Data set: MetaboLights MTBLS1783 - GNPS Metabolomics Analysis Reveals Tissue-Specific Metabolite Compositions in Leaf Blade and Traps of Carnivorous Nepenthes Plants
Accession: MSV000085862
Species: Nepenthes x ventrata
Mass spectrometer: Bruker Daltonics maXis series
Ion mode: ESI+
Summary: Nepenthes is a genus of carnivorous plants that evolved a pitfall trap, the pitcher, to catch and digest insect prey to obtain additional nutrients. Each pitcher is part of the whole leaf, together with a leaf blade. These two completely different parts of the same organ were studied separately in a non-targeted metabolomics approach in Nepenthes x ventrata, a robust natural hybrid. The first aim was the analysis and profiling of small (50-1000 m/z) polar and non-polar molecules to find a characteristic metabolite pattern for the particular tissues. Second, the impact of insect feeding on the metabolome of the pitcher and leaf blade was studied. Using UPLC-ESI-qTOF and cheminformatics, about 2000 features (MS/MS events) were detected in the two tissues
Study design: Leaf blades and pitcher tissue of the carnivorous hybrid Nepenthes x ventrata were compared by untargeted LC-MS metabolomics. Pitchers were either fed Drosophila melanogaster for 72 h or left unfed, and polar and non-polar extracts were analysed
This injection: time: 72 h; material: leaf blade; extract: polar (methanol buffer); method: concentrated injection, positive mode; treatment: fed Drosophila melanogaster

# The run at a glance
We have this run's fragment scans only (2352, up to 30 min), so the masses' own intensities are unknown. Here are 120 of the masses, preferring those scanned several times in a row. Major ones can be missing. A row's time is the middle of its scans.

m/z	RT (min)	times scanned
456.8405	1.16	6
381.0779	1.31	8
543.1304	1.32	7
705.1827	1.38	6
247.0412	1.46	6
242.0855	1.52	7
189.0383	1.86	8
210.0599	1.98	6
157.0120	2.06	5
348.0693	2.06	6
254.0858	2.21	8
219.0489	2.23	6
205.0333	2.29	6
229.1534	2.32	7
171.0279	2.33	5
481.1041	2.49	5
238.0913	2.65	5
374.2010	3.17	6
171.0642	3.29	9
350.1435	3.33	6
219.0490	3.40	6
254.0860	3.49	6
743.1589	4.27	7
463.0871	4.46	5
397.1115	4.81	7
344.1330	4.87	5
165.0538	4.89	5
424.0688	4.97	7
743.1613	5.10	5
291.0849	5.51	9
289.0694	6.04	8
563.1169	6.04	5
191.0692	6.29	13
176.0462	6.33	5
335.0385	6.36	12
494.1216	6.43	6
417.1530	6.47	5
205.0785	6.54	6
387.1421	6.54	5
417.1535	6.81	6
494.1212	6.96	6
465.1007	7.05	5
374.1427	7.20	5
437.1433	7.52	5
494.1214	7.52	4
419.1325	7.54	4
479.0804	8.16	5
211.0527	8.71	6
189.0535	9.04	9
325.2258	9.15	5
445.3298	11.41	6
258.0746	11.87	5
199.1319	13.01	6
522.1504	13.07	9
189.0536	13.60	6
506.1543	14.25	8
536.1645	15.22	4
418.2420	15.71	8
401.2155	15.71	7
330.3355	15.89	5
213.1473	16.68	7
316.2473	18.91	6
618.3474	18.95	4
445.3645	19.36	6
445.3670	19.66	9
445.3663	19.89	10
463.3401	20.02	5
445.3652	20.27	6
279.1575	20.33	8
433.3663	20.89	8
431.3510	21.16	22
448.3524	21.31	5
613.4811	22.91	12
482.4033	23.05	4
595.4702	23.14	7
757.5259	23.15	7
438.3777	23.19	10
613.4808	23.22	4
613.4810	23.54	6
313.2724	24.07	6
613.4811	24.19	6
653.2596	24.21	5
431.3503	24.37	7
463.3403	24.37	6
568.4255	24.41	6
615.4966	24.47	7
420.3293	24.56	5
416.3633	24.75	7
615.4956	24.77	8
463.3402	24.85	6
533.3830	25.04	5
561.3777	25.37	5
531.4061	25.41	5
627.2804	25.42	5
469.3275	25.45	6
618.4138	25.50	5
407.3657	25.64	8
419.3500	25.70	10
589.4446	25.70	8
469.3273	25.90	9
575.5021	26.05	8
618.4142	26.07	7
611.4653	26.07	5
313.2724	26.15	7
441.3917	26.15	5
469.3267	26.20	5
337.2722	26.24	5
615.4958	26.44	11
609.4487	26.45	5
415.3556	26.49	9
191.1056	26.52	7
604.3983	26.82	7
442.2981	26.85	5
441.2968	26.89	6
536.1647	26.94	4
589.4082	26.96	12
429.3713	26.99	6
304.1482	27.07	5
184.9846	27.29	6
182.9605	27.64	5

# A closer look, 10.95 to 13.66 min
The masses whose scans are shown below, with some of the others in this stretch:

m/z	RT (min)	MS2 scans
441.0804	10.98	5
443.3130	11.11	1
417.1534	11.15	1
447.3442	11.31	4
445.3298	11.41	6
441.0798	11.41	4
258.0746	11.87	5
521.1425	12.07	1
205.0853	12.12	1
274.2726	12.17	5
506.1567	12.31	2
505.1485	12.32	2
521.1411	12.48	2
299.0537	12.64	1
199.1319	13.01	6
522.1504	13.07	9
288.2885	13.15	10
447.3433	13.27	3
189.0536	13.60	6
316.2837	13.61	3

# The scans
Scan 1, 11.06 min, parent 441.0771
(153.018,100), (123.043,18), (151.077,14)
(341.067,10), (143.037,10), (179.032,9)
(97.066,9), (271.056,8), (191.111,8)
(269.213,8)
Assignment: Ion formula probably C20H18NaO10+.
Peaks: 179.032: C7H8NaO4+; 153.018: C7H5O4+; 123.043: C7H7O2+

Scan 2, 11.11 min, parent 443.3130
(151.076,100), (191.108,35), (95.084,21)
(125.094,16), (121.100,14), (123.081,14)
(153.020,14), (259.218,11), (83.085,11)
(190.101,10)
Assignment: Ion formula probably C28H43O4+.

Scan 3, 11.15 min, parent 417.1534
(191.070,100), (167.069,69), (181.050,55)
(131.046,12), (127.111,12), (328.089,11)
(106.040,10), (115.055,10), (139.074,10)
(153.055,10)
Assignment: Ion formula probably C22H25O8+.
Peaks: 191.070: C11H11O3+; 181.050: C9H9O4+; 167.069: C9H11O3+; 139.074: C8H11O2+; 127.111: C8H15O+; 115.055: C9H7+

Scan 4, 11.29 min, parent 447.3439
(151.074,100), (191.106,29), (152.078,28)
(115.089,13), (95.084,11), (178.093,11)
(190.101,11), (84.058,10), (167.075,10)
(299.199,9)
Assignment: Ion formula probably C28H47O4+.
Peaks: 191.106: C12H15O2+; 151.074: C9H11O2+
Structure candidates for C28H46O4 [M+H]+, most likely first: 13'-Carboxy-gamma-tocopherol, Cc1c(O)cc2c(c1C)OC(C)(CCCC(C)CCCC(C)CCCC(C)C(=O)O)CC2 (0.14); something else (0.86)

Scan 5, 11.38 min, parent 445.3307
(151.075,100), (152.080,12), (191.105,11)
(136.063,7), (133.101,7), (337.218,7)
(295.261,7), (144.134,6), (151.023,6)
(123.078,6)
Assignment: Ion formula C28H45O4+; adduct and structure open. A better scan would help confirm this.
Peaks: 151.075: C9H11O2+; 133.101: C10H13+

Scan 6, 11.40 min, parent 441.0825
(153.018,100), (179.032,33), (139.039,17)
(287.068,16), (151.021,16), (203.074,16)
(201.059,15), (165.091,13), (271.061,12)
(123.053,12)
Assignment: Fragments with one fitting formula: 139.039 C7H7O3+.

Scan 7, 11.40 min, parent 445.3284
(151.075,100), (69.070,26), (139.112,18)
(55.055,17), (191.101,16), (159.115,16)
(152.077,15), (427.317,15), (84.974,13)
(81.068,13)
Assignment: Ion formula probably C28H45O4+. Class: Prenol lipids.
Peaks: 151.075: C9H11O2+; 139.112: C9H15O+; 69.070: C5H9+

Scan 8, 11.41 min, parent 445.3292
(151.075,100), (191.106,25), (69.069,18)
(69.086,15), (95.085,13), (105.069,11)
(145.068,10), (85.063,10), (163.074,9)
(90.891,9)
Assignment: Likely formula C28H44O4 ([M+H]+, ion C28H45O4+). Class: Prenol lipids.
Peaks: 191.106: C12H15O2+; 151.075: C9H11O2+; 105.069: C8H9+; 95.085: C7H11+; 69.069: C5H9+

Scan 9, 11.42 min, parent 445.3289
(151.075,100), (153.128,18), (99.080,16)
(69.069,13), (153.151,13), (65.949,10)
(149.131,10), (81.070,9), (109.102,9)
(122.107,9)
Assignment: Likely formula C28H44O4 ([M+H]+, ion C28H45O4+). Class: Prenol lipids.
Peaks: 151.075: C9H11O2+; 99.080: C6H11O+; 81.070: C6H9+; 69.069: C5H9+

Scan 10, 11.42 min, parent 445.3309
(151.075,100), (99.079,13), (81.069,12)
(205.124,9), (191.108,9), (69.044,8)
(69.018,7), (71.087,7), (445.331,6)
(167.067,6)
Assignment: Likely formula C28H44O4 ([M+H]+, ion C28H45O4+). A better scan would help confirm this.
Peaks: 445.331: C28H45O4+ (precursor); 151.075: C9H11O2+; 81.069: C6H9+

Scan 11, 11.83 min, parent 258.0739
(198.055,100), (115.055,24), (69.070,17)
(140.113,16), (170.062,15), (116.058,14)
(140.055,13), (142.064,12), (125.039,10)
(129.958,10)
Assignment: Likely formula C14H11NO4 ([M+H]+, ion C14H12NO4+). A better scan would help confirm this.
Peaks: 198.055: C12H8NO2+; 142.064: C10H8N+

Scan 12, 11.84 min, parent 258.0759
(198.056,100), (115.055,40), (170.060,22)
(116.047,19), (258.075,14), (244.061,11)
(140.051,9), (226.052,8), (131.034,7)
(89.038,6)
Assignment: Ion formula C14H12NO4+; adduct and structure open. A better scan would help confirm this.

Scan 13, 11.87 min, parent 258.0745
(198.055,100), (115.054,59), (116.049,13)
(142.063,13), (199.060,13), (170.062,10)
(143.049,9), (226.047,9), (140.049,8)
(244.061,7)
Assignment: Likely formula C14H11NO4 ([M+H]+, ion C14H12NO4+). A better scan would help confirm this.
Peaks: 198.055: C12H8NO2+; 143.049: C10H7O+; 140.049: C10H6N+; 116.049: C8H6N+; 115.054: C9H7+

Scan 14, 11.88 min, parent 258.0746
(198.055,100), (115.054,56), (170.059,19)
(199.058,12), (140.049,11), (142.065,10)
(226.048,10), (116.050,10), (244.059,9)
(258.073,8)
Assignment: Likely formula C14H11NO4 ([M+H]+, ion C14H12NO4+).
Peaks: 258.073: C14H12NO4+ (precursor); 198.055: C12H8NO2+; 170.059: C11H8NO+; 142.065: C10H8N+; 140.049: C10H6N+; 115.054: C9H7+

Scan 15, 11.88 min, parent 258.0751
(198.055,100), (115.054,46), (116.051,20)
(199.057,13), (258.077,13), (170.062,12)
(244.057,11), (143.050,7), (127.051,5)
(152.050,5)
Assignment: Likely formula C14H11NO4 ([M+H]+, ion C14H12NO4+). A better scan would help confirm this.
Peaks: 258.077: C14H12NO4+ (precursor); 198.055: C12H8NO2+; 115.054: C9H7+

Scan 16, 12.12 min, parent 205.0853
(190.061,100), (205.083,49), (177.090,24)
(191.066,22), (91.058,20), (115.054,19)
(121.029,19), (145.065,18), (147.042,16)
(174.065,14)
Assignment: Ion formula C12H13O3+; adduct and structure open. A better scan would help confirm this.
Peaks: 190.061: C11H10O3+•; 145.065: C10H9O+; 115.054: C9H7+

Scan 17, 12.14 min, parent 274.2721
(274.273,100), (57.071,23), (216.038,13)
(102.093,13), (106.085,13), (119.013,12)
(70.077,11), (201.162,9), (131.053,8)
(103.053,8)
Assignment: Ion formula C16H36NO2+; adduct and structure open. A better scan would help confirm this.

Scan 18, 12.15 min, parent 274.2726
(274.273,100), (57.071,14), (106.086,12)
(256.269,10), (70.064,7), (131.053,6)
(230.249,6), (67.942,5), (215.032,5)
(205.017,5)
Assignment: Tentatively Lauryldiethanolamine, CCCCCCCCCCCCN(CCO)CCO or a related isomer (C16H35NO2, [M+H]+).

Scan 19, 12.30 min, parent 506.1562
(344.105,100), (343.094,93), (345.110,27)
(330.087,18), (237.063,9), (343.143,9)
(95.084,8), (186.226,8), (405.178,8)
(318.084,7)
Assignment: Precursor loses C6H10O5 to 344.105.

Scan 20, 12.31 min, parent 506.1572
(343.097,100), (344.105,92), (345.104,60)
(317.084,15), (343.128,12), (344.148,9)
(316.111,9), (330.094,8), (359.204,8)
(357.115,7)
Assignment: Precursor loses C6H10O5 to 344.105. Tentative formulas, best first: C23H28N3O8S+ 0.38.

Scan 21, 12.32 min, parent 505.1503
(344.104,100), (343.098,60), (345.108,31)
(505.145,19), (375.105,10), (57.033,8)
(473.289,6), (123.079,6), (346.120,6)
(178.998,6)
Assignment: Precursor loses C6H10O5 to 343.098. Fragments with one fitting formula: 57.033 C3H5O+.

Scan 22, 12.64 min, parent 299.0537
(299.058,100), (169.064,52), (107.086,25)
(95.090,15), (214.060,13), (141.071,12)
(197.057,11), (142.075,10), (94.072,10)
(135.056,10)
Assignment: No annotation.

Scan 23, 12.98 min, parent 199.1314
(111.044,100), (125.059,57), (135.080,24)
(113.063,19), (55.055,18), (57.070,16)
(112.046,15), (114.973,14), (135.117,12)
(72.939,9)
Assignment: Ion formula C11H19O3+; adduct and structure open. A better scan would help confirm this.
Peaks: 135.117: C10H15+; 135.080: C9H11O+; 125.059: C7H9O2+; 111.044: C6H7O2+; 57.070: C4H9+; 55.055: C4H7+

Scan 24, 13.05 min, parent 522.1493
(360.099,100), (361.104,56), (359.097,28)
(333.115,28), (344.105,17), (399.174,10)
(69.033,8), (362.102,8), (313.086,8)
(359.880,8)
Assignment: Precursor loses C6H10O5 to 360.099. Fragments with one fitting formula: 69.033 C4H5O+. Tentative formulas, best first: C21H29N3NaO9S+ 0.12.

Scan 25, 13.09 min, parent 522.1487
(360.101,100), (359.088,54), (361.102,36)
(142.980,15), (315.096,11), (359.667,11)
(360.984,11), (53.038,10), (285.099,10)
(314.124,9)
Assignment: Tentative formulas, best first: C21H29N3NaO9S+ 0.08.

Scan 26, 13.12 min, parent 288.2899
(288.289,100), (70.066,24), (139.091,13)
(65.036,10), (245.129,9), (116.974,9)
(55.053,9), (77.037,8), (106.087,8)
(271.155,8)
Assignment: Unknown.

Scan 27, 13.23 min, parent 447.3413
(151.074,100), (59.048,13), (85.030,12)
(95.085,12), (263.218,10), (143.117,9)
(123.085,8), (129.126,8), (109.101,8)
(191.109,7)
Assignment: Fragments with one fitting formula: 143.117 C7H15N2O+, 109.101 C8H13+, 95.085 C7H11+.

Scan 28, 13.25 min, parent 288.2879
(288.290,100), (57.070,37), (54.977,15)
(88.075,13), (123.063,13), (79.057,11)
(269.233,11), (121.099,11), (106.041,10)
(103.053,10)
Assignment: Ion formula probably C17H38NO2+.

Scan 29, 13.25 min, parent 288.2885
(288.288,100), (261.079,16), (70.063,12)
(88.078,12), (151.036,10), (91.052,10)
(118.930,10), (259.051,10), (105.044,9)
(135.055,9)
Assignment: Ion formula probably C17H38NO2+.

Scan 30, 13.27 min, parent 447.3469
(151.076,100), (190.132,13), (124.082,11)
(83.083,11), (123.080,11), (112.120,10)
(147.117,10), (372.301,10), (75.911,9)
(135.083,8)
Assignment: Likely formula C28H46O4 ([M+H]+, ion C28H47O4+). A better scan would help confirm this.
Peaks: 151.076: C9H11O2+; 147.117: C11H15+; 123.080: C8H11O+
Structure candidates for C28H46O4 [M+H]+, most likely first: 13'-Carboxy-gamma-tocopherol, Cc1c(O)cc2c(c1C)OC(C)(CCCC(C)CCCC(C)CCCC(C)C(=O)O)CC2 (0.14); COc1cc(C)c2c(c1)CCC(C)(CCCC(C)CCCC(C)CCCC(C)C(=O)O)O2 (0.03); something else (0.83)

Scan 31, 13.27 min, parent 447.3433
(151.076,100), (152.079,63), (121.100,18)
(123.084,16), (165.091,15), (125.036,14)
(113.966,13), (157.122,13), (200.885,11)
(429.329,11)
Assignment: Ion formula C28H47O4+; adduct and structure open. A better scan would help confirm this.

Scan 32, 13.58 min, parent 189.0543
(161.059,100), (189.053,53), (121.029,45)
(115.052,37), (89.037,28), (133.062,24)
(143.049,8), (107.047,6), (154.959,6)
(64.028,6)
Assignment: Likely formula C11H8O3 ([M+H]+, ion C11H9O3+). A better scan would help confirm this.
Peaks: 189.053: C11H9O3+ (precursor); 161.059: C10H9O2+; 143.049: C10H7O+; 121.029: C7H5O2+
Structure candidates for C11H8O3 [M+H]+, most likely first: Plumbagin, CC1=CC(=O)c2c(O)cccc2C1=O (0.27); Isoplumbagin, CC1=CC(=O)c2cccc(O)c2C1=O (0.06); something else (0.67)

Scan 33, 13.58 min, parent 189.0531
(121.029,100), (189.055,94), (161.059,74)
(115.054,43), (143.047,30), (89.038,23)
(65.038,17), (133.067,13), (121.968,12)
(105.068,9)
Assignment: Likely formula C11H8O3 ([M+H]+, ion C11H9O3+). A better scan would help confirm this.
Peaks: 189.055: C11H9O3+ (precursor); 161.059: C10H9O2+; 121.029: C7H5O2+; 115.054: C9H7+; 89.038: C7H5+; 65.038: C5H5+
Structure candidates for C11H8O3 [M+H]+, most likely first: Plumbagin, CC1=CC(=O)c2c(O)cccc2C1=O (0.30); Isoplumbagin, CC1=CC(=O)c2cccc(O)c2C1=O (0.06); something else (0.64)

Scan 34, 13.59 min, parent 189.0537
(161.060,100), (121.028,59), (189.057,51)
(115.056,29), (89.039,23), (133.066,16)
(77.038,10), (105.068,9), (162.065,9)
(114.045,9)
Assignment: Precursor loses CO to 161.060. Tentative formulas, best first: C11H9O3+ 0.88. If C11H9O3+: assigned ions: 161.060 C10H9O2+, 121.028 C7H5O2+, 89.039 C7H5+, 77.038 C6H5+. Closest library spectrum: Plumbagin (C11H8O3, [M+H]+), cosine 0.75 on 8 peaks; too weak to name it.

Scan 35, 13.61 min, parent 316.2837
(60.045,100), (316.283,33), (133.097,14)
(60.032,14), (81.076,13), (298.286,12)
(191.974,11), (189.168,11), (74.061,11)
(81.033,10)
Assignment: Likely formula C18H37NO3 ([M+H]+, ion C18H38NO3+).
Peaks: 316.283: C18H38NO3+ (precursor); 81.033: C5H5O+; 74.061: C3H8NO+; 60.045: C2H6NO+

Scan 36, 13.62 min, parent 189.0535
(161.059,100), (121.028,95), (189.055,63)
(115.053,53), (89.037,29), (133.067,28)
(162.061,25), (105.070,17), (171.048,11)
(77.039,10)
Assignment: Tentatively Plumbagin, CC1=CC(=O)c2c(O)cccc2C1=O or a related isomer (C11H8O3, [M+H]+). A better scan would help confirm this.
Peaks: 189.055: C11H9O3+ (precursor); 161.059: C10H9O2+; 121.028: C7H5O2+; 105.070: C8H9+; 77.039: C6H5+
Structure candidates for C11H8O3 [M+H]+, most likely first: Plumbagin, CC1=CC(=O)c2c(O)cccc2C1=O (0.30); Isoplumbagin, CC1=CC(=O)c2cccc(O)c2C1=O (0.06); something else (0.64)

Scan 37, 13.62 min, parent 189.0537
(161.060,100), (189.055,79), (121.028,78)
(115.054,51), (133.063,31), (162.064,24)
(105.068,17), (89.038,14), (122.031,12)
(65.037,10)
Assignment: Tentatively Plumbagin, CC1=CC(=O)c2c(O)cccc2C1=O or a related isomer (C11H8O3, [M+H]+). A better scan would help confirm this.
Peaks: 189.055: C11H9O3+ (precursor); 161.060: C10H9O2+; 121.028: C7H5O2+; 115.054: C9H7+; 89.038: C7H5+
Structure candidates for C11H8O3 [M+H]+, most likely first: Plumbagin, CC1=CC(=O)c2c(O)cccc2C1=O (0.30); Isoplumbagin, CC1=CC(=O)c2cccc(O)c2C1=O (0.06); something else (0.64)

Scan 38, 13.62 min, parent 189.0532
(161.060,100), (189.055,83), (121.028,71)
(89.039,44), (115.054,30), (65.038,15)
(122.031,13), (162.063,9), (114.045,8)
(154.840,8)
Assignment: [M+H]+ of C11H8O3; probably Plumbagin, CC1=CC(=O)c2c(O)cccc2C1=O or a near isomer. Class: Naphthalenes.
Peaks: 189.055: C11H9O3+ (precursor); 161.060: C10H9O2+; 121.028: C7H5O2+; 115.054: C9H7+; 89.039: C7H5+; 65.038: C5H5+
Structure candidates for C11H8O3 [M+H]+, most likely first: Plumbagin, CC1=CC(=O)c2c(O)cccc2C1=O (0.39); Isoplumbagin, CC1=CC(=O)c2cccc(O)c2C1=O (0.07); something else (0.54)

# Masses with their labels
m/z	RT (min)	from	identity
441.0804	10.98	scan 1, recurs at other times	tentatively C20H18NaO10+ (perhaps background, or a peak's tail)
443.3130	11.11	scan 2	tentatively C28H43O4+
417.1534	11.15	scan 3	tentatively C22H25O8+
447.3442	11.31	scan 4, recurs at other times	tentatively C28H47O4+ (perhaps background, or a peak's tail)
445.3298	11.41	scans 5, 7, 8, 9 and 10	probably C28H44O4 [M+H]+
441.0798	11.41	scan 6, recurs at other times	not assigned (perhaps background, or a peak's tail)
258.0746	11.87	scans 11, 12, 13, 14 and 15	probably C14H11NO4 [M+H]+
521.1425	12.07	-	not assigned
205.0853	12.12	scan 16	probably C12H13O3+
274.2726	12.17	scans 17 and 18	tentatively Lauryldiethanolamine or an isomer, C16H35NO2 [M+H]+, usually a lab contaminant
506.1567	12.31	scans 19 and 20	not assigned
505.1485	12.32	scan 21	not assigned
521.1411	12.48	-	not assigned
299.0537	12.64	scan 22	not assigned
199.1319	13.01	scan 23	probably C11H19O3+
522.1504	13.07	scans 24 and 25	not assigned
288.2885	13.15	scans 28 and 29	tentatively C17H38NO2+
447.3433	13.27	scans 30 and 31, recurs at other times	probably C28H46O4 [M+H]+ (perhaps background, or a peak's tail)
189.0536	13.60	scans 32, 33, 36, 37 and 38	likely Plumbagin or an isomer, C11H8O3 [M+H]+
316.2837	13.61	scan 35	probably C18H37NO3 [M+H]+